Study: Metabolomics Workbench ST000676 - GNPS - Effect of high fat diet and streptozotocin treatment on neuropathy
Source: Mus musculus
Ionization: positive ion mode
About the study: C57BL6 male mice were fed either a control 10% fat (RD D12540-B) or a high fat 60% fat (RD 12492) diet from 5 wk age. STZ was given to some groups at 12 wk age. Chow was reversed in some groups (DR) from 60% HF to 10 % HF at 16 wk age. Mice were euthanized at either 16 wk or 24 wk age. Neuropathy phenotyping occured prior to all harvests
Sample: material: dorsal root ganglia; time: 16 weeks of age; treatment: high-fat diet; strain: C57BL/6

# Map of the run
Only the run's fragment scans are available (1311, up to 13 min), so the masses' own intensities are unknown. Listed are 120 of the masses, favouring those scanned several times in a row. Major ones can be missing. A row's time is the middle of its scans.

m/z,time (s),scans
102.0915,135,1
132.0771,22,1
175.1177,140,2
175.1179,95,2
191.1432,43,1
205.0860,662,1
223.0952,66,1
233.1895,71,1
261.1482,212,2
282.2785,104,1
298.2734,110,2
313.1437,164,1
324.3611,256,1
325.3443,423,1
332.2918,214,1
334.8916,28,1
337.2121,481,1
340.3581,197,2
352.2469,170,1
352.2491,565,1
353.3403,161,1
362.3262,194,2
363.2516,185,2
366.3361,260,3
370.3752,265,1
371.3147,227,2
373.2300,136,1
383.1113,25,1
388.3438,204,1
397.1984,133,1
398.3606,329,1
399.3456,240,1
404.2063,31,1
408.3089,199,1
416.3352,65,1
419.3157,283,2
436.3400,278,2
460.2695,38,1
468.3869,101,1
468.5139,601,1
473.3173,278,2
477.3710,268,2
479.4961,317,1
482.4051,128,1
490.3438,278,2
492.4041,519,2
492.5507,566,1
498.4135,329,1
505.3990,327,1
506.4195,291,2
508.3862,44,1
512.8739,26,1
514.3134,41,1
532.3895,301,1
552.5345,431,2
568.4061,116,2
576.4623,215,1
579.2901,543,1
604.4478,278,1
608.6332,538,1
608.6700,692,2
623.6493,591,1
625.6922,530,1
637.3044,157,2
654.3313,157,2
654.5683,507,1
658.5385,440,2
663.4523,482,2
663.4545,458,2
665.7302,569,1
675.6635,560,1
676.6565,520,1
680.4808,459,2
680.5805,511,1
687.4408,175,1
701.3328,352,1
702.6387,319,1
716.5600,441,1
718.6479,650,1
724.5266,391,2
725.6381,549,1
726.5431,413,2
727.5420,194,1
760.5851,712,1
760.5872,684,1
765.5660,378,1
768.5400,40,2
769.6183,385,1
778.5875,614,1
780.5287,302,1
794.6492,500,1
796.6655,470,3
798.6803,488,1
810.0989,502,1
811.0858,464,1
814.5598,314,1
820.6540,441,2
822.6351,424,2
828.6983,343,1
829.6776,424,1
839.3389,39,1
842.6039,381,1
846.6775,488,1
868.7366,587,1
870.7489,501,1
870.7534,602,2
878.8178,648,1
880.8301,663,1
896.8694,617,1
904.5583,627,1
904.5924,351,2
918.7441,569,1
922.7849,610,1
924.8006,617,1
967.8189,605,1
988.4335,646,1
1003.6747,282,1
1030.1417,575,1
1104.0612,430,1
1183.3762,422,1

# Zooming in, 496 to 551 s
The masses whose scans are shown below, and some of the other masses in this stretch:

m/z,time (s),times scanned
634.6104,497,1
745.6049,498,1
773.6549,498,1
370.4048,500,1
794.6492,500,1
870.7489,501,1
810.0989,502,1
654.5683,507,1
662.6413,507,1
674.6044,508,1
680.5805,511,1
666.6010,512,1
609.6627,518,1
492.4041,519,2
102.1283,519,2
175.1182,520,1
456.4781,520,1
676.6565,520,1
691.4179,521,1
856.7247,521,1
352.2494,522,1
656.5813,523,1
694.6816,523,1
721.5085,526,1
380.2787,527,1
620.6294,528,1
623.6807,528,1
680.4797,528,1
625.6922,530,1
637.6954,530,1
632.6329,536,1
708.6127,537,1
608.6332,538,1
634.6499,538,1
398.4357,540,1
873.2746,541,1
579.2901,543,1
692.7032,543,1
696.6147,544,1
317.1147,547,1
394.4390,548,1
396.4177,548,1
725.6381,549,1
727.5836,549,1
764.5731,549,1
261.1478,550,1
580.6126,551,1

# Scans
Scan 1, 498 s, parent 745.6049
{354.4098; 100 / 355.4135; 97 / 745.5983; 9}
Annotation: Tentative composition C45H81N2O6+. This ion alone may not settle the call.
Annotated peaks:
354.4098: C24H52N+

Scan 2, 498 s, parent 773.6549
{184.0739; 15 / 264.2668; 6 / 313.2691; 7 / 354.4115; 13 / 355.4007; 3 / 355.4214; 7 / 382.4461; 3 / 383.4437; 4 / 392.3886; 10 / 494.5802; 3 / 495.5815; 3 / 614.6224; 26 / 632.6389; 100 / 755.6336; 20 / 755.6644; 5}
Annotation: The ion is C44H90N2O6P+. Likely class: Organic phosphoric acids and derivatives.
Annotated peaks:
184.0739: C5H15NO4P+
264.2668: C18H34N+
354.4115: C24H52N+
392.3886: C26H50NO+
614.6224: C42H80NO+

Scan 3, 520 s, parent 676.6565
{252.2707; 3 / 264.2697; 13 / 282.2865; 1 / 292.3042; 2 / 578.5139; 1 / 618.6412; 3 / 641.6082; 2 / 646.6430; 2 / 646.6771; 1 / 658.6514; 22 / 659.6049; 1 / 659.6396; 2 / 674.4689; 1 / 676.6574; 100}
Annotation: Losses from the precursor: CH2O to 646.6430. Tentative formulas, best first: C44H86NO3+ 0.35. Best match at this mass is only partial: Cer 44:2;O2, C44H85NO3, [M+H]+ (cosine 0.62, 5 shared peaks).

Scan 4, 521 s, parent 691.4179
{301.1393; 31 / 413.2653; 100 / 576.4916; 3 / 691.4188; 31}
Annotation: Tentative composition C40H60NaO8+.
Annotated peaks:
301.1393: C16H22NaO4+
691.4188: C40H60NaO8+ precursor

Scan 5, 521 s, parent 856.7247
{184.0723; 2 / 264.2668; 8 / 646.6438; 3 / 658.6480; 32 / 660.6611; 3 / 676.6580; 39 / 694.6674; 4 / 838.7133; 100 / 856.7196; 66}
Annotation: Tentatively the lipid HexCer 44:1;O3 (C50H97NO9, [M+H]+).
Annotated peaks:
264.2668: C18H34N+
658.6480: C44H84NO2+ (C6H14O7 lost)
676.6580: C44H86NO3+ (C6H12O6 lost)
694.6674: C44H88NO4+ (C6H10O5 lost)
838.7133: C50H96NO8+ (H2O lost)
856.7196: C50H98NO9+ precursor

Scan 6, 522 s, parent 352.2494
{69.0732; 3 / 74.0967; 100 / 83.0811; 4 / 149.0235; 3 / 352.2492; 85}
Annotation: Tentative composition C20H34NO4+. A better scan would help confirm this.
Annotated peaks:
74.0967: C4H12N+
352.2492: C20H34NO4+ precursor

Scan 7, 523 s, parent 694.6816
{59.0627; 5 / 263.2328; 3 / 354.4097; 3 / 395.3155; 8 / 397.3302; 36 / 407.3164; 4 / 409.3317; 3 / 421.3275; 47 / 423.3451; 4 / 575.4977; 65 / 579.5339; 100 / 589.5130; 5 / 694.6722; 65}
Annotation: Likely inorganic or metal-containing ion. A better scan would help confirm this.

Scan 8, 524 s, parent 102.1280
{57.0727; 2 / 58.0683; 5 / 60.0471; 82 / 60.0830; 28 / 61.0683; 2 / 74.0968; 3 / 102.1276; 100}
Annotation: Tentative composition C6H16N+.

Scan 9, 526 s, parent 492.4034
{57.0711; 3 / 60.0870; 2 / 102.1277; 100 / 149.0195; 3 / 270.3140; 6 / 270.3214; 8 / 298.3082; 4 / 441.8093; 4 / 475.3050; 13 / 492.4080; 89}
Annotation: Tentative composition C30H54NO4+. A better scan would help confirm this.
Annotated peaks:
270.3140: C18H40N+
492.4080: C30H54NO4+ precursor

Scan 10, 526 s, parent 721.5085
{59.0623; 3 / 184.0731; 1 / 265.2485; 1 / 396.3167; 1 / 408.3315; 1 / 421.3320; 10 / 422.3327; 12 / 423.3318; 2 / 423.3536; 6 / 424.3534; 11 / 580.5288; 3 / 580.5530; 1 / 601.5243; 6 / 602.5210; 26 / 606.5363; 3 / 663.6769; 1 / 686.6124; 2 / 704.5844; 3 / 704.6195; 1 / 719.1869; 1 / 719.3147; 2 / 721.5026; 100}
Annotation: Tentative composition C44H70N2O4P+. This ion alone may not settle the call.

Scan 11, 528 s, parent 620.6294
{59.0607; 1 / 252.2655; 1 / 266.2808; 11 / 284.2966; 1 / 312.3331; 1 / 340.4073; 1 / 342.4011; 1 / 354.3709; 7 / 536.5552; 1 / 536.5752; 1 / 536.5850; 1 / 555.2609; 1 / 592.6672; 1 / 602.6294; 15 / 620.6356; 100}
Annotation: Tentative composition C41H80NO2+. What was isolated is the M+2 isotope of that ion.

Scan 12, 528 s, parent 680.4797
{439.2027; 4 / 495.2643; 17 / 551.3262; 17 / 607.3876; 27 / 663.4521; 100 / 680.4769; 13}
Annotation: Tentatively Tris(2,4-di-tert-butylphenyl)phosphate, CC(C)(C)c1ccc(OP(=O)(Oc2ccc(C(C)(C)C)cc2C(C)(C)C)Oc2ccc(C(C)(C)C)cc2C(C)(C)C)c(C(C)(C)C)c1 (C42H63O4P, [M+NH4]+). Likely class: Organic phosphoric acids and derivatives.
Annotated peaks:
495.2643: C30H40O4P+ (C12H27N lost)
551.3262: C34H48O4P+ (C8H19N lost)
607.3876: C38H56O4P+ (C4H11N lost)
663.4521: C42H64O4P+ (NH3 lost)
680.4769: C42H67NO4P+ precursor
Ranked candidates for C42H63O4P [M+NH4]+:
Tris(2,4-di-tert-butylphenyl)phosphate, CC(C)(C)c1ccc(OP(=O)(Oc2ccc(C(C)(C)C)cc2C(C)(C)C)Oc2ccc(C(C)(C)C)cc2C(C)(C)C)c(C(C)(C)C)c1 (61%)
tris(3,5-ditert-butylphenyl) phosphate, CC(C)(C)c1cc(OP(=O)(Oc2cc(C(C)(C)C)cc(C(C)(C)C)c2)Oc2cc(C(C)(C)C)cc(C(C)(C)C)c2)cc(C(C)(C)C)c1 (4%)
other (35%)

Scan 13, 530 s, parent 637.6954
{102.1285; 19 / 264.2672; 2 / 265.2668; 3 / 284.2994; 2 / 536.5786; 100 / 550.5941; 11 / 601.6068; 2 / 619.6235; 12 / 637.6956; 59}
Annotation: Likely inorganic or metal-containing ion.

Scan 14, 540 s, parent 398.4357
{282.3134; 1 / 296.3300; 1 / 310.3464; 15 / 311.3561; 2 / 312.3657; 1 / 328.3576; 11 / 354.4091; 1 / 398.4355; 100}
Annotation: The ion is C26H56NO+. A better scan would help confirm this.
Annotated peaks:
310.3464: C21H44N+ (C5H12O lost)
328.3576: C21H46NO+ (C5H10 lost)
354.4091: C24H52N+ (C2H4O lost)
398.4355: C26H56NO+ precursor

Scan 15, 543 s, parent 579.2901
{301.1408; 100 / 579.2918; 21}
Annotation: The ion is C32H44NaO8+. A better scan would help confirm this.

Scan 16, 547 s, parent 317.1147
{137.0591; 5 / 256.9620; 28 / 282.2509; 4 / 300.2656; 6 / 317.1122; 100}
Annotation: Tentative composition C16H22KO4+. This ion alone may not settle the call.

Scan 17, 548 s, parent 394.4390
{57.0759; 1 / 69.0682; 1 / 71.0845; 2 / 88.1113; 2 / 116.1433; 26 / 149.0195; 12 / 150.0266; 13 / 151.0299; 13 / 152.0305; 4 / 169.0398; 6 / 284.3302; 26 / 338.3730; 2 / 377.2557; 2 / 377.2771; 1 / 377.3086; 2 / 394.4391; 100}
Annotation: Tentative composition C27H56N+. This ion alone may not settle the call.
Annotated peaks:
71.0845: C5H11+
88.1113: C5H14N+
116.1433: C7H18N+
284.3302: C19H42N+ (C8H14 lost)
394.4391: C27H56N+ precursor

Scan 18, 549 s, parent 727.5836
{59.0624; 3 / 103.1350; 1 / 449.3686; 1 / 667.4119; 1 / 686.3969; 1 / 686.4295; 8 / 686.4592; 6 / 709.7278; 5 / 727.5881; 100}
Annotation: Tentative composition C44H80NaO6+. This ion alone may not settle the call.

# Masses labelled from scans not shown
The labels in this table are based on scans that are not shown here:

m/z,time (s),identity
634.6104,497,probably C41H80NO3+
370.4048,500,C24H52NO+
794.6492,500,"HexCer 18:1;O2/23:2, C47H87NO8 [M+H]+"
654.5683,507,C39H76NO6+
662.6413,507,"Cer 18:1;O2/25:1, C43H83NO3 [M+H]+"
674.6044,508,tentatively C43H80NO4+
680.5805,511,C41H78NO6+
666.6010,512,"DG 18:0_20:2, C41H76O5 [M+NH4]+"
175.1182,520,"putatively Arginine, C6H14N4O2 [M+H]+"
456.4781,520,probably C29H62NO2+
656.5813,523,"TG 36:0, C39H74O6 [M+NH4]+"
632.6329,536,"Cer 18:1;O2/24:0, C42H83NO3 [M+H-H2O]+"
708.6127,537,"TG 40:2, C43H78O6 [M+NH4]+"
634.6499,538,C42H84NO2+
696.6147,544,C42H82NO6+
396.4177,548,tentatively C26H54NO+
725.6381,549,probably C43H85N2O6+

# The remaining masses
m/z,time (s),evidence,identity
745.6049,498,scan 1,tentatively C45H81N2O6+
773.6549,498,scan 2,C44H90N2O6P+
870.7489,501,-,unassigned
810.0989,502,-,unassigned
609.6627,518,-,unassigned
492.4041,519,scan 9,tentatively C30H54NO4+
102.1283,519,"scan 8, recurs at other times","tentatively C6H16N+ (perhaps background, or a peak's tail)"
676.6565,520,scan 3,unassigned
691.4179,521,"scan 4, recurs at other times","tentatively C40H60NaO8+ (perhaps background, or a peak's tail)"
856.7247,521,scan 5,"tentatively HexCer 44:1;O3, C50H97NO9 [M+H]+"
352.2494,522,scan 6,tentatively C20H34NO4+
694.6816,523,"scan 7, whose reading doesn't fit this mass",unassigned
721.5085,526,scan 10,tentatively C44H70N2O4P+
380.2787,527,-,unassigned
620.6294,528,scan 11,perhaps an isotope peak of C41H80NO2+
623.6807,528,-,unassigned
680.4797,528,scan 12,"tentatively Tris(2,4-di-tert-butylphenyl)phosphate, C42H63O4P [M+NH4]+, usually a lab contaminant"
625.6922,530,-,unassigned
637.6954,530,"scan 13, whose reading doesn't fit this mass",unassigned
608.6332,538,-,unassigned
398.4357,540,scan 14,probably C26H56NO+
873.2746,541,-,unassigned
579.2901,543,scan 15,probably C32H44NaO8+
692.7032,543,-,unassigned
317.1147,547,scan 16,tentatively C16H22KO4+
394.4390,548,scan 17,tentatively C27H56N+
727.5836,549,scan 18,tentatively C44H80NaO6+
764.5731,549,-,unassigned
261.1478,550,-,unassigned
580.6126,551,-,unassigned